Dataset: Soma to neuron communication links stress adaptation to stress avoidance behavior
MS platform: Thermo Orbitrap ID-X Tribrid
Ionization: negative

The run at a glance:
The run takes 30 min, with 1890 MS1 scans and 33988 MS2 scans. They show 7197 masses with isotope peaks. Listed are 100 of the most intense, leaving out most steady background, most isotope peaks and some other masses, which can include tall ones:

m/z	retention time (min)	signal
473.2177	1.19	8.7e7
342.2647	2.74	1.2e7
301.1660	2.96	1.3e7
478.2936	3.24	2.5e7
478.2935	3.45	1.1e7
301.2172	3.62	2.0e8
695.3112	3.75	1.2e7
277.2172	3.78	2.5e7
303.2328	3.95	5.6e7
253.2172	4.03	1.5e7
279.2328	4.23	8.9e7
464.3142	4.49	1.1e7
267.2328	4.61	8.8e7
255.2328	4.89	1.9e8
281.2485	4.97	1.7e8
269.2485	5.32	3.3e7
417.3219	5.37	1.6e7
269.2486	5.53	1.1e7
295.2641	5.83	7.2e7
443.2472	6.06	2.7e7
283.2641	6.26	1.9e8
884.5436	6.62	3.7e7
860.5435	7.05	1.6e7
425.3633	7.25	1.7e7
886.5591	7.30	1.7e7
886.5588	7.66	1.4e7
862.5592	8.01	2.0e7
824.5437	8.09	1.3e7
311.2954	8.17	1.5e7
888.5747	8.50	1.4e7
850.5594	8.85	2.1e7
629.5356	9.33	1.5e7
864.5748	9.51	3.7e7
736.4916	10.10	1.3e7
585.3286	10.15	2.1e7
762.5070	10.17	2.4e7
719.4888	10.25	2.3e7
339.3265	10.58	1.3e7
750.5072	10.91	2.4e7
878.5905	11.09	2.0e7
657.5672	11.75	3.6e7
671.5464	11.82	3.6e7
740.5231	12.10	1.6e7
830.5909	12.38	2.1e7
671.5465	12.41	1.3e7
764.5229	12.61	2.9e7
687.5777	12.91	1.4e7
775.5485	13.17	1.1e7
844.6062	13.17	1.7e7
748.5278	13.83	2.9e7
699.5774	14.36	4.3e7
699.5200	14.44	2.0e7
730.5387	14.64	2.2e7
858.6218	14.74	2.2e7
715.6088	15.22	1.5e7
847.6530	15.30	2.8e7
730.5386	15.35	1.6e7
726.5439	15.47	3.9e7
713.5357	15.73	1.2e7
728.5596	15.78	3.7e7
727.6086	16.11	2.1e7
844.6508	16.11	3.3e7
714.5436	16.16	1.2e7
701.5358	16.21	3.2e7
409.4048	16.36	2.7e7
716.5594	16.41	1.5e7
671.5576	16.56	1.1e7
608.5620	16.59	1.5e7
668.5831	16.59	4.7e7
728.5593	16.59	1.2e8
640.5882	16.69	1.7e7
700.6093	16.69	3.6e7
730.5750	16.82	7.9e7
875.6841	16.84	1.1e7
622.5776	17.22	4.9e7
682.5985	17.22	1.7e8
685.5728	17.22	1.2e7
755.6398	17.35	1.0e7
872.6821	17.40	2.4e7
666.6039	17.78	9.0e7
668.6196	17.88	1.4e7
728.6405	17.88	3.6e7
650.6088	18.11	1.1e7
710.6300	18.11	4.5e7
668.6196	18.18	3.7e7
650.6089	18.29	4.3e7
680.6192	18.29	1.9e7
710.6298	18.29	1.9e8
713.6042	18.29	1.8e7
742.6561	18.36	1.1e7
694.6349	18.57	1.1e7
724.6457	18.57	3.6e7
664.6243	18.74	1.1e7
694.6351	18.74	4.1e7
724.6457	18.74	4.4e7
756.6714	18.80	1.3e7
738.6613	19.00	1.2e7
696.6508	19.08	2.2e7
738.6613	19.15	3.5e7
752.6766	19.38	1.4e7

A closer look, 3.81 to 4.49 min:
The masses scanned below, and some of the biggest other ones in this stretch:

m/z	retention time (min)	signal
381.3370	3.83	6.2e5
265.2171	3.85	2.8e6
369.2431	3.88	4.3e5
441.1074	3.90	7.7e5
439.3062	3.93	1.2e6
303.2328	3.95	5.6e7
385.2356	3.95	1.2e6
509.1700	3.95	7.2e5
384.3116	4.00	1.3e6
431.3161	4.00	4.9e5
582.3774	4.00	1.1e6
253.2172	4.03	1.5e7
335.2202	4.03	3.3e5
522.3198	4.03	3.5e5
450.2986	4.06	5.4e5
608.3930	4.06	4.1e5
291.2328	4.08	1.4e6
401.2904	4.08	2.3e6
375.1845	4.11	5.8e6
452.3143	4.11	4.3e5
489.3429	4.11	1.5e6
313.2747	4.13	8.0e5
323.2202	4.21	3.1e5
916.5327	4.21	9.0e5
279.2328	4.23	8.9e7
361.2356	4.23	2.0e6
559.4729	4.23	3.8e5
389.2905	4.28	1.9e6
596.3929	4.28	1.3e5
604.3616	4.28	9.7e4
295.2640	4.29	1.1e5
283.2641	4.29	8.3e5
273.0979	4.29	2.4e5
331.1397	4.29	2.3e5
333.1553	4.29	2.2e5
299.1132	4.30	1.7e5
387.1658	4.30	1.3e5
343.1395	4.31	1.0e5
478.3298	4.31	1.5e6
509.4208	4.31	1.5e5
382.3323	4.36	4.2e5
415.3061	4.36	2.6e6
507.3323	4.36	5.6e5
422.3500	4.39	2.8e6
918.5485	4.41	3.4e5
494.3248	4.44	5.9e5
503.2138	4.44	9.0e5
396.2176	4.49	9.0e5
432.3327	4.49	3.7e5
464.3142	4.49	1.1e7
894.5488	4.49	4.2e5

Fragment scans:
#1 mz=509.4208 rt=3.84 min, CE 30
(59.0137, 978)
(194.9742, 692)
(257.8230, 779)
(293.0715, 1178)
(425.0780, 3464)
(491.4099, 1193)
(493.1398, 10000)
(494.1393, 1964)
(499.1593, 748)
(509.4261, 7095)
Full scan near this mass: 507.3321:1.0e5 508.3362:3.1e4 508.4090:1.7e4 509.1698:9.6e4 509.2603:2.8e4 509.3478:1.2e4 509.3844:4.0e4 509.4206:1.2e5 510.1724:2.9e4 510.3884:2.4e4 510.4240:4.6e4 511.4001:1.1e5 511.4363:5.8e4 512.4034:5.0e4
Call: No confident formula. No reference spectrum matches. The spectrum may be mixed.

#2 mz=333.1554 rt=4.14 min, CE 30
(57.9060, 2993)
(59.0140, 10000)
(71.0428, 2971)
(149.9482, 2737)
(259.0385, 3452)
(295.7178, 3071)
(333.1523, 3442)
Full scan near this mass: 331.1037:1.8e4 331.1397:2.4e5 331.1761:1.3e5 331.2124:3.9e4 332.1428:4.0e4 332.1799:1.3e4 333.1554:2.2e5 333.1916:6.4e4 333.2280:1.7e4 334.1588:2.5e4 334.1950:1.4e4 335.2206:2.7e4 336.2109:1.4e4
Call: Composition C15H25O8-; not identified further. A better scan would help confirm this.

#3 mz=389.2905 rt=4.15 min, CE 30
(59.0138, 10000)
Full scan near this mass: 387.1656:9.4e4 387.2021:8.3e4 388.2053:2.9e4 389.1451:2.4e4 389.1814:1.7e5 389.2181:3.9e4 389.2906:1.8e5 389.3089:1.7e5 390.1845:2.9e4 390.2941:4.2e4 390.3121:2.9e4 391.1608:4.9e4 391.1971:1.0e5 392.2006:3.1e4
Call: Composition C21H41O6-; not identified further.
Peaks:
  59.0138: C2H3O2-

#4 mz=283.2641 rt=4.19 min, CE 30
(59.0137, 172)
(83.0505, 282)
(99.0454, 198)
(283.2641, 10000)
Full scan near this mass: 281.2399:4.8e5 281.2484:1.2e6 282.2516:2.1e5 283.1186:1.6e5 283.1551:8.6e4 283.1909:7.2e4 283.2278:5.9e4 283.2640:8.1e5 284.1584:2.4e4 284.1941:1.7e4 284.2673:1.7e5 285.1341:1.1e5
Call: C18H35O2-; most likely C18H36O2 as [M-H]-. No structure assigned. Class: Fatty Acyls.
Peaks:
  59.0137: C2H3O2-
  83.0505: C5H7O-
  99.0454: C5H7O2-
  283.2641: C18H35O2- (precursor)

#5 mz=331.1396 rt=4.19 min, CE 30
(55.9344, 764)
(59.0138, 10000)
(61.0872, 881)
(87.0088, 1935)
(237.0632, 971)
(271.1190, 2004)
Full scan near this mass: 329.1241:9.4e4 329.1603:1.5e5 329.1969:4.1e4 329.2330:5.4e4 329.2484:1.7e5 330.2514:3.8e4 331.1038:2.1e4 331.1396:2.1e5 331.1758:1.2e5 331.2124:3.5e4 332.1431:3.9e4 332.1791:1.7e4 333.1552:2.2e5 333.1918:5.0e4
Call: Composition C15H23O8-; not identified further.
Peaks:
  59.0138: C2H3O2-
  87.0088: C3H3O3-
  271.1190: C13H19O6-

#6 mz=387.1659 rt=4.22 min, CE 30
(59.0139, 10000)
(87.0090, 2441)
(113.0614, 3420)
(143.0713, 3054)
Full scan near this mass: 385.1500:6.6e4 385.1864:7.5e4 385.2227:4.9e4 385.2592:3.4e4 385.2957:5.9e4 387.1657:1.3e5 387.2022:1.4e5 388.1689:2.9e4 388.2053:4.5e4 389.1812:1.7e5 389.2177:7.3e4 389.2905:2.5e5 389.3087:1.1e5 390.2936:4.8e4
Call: Composition C18H27O9-; not identified further.
Peaks:
  59.0139: C2H3O2-
  87.0090: C3H3O3-
  113.0614: C6H9O2-
  143.0713: C7H11O3-

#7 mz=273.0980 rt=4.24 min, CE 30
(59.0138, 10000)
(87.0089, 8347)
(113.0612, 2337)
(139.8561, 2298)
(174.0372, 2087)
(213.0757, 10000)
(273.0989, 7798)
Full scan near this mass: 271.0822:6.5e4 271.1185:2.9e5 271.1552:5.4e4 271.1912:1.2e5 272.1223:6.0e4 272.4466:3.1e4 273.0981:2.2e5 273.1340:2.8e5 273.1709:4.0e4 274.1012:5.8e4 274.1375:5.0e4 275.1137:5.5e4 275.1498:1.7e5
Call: Composition C12H17O7-; not identified further.
Peaks:
  59.0138: C2H3O2-
  87.0089: C3H3O3-
  113.0612: C6H9O2-
  273.0989: C12H17O7- (precursor)

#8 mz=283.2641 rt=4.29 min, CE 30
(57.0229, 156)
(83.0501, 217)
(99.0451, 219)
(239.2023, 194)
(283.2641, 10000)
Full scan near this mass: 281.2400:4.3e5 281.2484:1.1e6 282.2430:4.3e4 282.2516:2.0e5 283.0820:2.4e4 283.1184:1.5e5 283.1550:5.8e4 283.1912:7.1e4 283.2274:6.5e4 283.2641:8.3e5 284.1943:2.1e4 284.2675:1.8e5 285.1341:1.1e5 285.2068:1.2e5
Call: Composition C18H35O2-; not identified further.
Chance of each structure for C18H36O2 [M-H]-:
  7-methyl-2-(3-methylhexyl)decanoic acid, CCCC(C)CCCCC(CCC(C)CCC)C(=O)O: 0.05
  2,14-dimethyl-hexadecanoic acid, CCC(C)CCCCCCCCCCCC(C)C(=O)O: 0.04
  not listed: 0.91
Peaks:
  83.0501: C5H7O-
  99.0451: C5H7O2-
  239.2023: C15H27O2-
  283.2641: C18H35O2- (precursor)

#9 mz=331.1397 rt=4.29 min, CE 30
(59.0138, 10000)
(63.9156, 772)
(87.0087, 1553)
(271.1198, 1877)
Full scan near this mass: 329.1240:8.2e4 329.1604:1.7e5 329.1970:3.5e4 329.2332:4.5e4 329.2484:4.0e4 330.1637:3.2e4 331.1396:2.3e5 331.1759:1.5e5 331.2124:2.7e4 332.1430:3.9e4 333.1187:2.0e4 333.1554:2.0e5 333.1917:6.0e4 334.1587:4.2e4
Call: Composition C15H23O8-; not identified further.
Peaks:
  59.0138: C2H3O2-
  87.0087: C3H3O3-

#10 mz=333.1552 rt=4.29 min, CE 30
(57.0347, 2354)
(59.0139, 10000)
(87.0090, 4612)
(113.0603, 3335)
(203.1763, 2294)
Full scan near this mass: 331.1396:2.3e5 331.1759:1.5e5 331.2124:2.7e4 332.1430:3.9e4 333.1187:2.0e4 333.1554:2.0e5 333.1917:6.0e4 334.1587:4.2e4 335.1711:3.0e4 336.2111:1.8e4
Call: Composition C15H25O8-; not identified further.
Peaks:
  57.0347: C3H5O-
  59.0139: C2H3O2-
  87.0090: C3H3O3-
  113.0603: C6H9O2-

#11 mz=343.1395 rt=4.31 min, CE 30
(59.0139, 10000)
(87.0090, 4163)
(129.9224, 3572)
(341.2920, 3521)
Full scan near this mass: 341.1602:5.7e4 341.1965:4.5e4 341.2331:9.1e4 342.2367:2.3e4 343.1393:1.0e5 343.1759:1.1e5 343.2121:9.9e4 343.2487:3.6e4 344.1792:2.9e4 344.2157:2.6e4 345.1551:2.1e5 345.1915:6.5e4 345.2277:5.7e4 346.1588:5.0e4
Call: Composition C16H23O8-; not identified further.
Peaks:
  59.0139: C2H3O2-
  87.0090: C3H3O3-

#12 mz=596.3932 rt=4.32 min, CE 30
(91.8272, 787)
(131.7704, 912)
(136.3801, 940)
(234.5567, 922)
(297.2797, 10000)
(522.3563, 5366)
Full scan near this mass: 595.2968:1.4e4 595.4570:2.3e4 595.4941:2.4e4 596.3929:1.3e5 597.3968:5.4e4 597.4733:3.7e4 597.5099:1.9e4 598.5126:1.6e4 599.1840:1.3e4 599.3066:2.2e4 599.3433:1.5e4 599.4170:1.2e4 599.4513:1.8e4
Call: Tentatively the lipid LPC 19:0 (C27H56NO7P, [M+CH3COO]-). A better scan would help confirm this.
Peaks:
  297.2797: C19H37O2-
  522.3563: C26H53NO7P-

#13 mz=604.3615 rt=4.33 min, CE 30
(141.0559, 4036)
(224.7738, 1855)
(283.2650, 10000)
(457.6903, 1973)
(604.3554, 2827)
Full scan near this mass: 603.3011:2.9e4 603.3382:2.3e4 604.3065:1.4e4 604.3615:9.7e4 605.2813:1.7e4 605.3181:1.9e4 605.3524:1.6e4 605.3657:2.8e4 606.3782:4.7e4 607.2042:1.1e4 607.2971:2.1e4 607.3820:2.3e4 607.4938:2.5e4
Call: Comes out with scan 12, and together they fit one molecule, C27H56NO7P, as [M+CH3COO]- there and [M-H+HCOONa]- here. Without that clue: Best ion formula, uncertain: C30H55NO9P-.
Peaks:
  141.0559: C7H9O3-
  283.2650: C18H35O2-
  604.3554: C30H55NO9P- (precursor)

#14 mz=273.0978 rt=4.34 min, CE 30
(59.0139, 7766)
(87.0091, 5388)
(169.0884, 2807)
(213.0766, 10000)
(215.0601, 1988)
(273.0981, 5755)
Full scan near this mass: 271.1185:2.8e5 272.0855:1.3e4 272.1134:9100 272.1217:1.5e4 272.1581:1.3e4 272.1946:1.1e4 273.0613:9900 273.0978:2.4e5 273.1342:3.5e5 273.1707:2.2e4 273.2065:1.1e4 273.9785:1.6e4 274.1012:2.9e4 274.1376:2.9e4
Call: Composition C12H17O7-; not identified further.
Peaks:
  59.0139: C2H3O2-
  87.0091: C3H3O3-
  213.0766: C10H13O5-
  273.0981: C12H17O7- (precursor)

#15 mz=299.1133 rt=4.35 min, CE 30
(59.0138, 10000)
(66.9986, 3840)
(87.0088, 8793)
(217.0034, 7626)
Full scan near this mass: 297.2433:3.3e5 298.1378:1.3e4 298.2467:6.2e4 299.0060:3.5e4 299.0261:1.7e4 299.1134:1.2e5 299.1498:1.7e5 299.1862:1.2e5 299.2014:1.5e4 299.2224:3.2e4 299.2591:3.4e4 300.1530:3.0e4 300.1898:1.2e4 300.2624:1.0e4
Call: Composition C14H19O7-; not identified further.
Peaks:
  59.0138: C2H3O2-
  87.0088: C3H3O3-

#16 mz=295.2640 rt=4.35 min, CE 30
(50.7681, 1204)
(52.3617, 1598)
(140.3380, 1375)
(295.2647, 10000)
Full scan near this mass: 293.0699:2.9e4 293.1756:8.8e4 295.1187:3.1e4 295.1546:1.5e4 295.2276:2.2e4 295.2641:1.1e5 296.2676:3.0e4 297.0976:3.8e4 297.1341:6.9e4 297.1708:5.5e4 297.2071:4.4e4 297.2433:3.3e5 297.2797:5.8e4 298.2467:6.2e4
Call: Best ion formula, uncertain: C19H35O2-. A better scan would help confirm this.

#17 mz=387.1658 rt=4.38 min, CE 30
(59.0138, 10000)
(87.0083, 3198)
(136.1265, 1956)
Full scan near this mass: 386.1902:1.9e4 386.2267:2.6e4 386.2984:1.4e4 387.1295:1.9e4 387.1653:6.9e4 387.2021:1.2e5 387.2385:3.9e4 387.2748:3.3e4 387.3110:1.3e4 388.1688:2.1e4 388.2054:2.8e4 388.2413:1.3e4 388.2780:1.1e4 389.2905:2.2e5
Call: Composition C18H27O9-; not identified further.
Peaks:
  59.0138: C2H3O2-
  87.0083: C3H3O3-

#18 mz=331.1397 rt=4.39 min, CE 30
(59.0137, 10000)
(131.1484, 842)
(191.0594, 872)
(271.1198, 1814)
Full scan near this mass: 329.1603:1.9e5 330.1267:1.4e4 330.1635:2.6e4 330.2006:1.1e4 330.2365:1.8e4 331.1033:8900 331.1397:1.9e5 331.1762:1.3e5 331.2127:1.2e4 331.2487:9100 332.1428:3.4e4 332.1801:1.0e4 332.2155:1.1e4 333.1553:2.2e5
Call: Composition C15H23O8-; not identified further.
Peaks:
  59.0137: C2H3O2-

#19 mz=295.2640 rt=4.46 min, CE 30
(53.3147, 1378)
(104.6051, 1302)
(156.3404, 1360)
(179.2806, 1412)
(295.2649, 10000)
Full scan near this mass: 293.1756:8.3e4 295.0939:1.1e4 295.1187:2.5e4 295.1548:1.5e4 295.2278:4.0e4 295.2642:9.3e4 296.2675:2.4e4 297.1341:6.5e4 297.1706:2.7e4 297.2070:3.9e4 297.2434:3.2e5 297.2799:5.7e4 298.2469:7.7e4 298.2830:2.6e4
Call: Best ion formula, uncertain: C19H35O2-. A better scan would help confirm this.

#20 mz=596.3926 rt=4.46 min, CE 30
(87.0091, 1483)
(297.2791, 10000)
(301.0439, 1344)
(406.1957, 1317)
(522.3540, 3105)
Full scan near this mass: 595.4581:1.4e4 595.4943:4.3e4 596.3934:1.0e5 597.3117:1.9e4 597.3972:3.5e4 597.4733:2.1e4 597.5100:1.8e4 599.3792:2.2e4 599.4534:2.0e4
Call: Tentatively the lipid LPC 19:0 (C27H56NO7P, [M+CH3COO]-).
Peaks:
  87.0091: C3H3O3-
  297.2791: C19H37O2-

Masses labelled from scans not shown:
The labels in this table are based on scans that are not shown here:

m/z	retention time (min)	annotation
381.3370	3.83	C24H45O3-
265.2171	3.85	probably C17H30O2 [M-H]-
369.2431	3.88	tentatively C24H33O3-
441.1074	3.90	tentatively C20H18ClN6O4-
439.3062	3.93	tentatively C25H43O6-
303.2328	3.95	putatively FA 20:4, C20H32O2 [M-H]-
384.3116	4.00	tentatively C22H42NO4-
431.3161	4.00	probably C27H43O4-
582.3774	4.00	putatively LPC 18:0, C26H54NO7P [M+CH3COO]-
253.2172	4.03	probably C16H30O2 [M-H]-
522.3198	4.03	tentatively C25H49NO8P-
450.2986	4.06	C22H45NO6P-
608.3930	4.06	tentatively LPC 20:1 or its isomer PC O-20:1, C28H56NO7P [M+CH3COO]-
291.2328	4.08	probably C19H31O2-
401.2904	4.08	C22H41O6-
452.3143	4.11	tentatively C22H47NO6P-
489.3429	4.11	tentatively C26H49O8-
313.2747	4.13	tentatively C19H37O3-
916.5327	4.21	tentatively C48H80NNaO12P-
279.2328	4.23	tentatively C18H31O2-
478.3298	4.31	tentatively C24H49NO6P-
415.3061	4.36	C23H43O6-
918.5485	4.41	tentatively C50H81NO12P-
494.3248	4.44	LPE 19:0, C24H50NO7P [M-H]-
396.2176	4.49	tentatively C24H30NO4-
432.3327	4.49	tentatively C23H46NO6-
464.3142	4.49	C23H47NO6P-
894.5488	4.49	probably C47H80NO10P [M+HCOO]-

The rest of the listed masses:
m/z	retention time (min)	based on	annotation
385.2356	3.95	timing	probably [M-H+CH3COONa]- of the molecule that gives 303.2328 (putatively FA 20:4)
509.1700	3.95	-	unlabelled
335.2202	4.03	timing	probably [M-H+CH3COONa]- of the molecule that gives 253.2172 (C16H30O2)
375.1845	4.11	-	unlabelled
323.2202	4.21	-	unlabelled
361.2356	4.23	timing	probably [M-H+CH3COONa]- of the molecule that gives 279.2328 (tentatively C18H32O2)
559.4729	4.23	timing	probably [2M-H]- of the molecule that gives 279.2328 (tentatively C18H32O2)
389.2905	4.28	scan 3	C21H41O6-
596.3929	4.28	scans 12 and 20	tentatively LPC 19:0, C27H56NO7P [M+CH3COO]-
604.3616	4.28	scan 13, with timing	tentatively C30H55NO9P-, though it may just be [M-H+HCOONa]- of the molecule that gives 596.3929 (tentatively LPC 19:0)
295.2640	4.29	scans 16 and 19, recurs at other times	tentatively C19H35O2- (perhaps background, or a peak's tail)
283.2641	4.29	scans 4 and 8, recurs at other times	probably C18H36O2 [M-H]- (perhaps background, or a peak's tail)
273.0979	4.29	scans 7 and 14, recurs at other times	C12H17O7- (perhaps background, or a peak's tail)
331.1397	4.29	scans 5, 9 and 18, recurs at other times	C15H23O8- (perhaps background, or a peak's tail)
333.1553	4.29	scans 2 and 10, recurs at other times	probably C15H25O8- (perhaps background, or a peak's tail)
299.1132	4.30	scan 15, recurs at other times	C14H19O7- (perhaps background, or a peak's tail)
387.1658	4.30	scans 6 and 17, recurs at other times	C18H27O9- (perhaps background, or a peak's tail)
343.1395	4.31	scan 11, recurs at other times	C16H23O8- (perhaps background, or a peak's tail)
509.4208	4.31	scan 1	unlabelled
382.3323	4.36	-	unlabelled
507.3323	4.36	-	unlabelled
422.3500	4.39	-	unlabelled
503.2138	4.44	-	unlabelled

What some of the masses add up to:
- At 3.95 min, 2 masses probably come from one molecule, putatively FA 20:4 (C20H32O2): 303.2328 [M-H]- and 385.2356 [M-H+CH3COONa]-.
- At 4.03 min, 2 masses probably come from one molecule, C16H30O2: 253.2172 [M-H]- and 335.2202 [M-H+CH3COONa]-.
- At 4.23 min, 3 masses probably come from one molecule, C18H32O2: 279.2328 [M-H]-, 361.2356 [M-H+CH3COONa]- and 559.4729 [2M-H]-.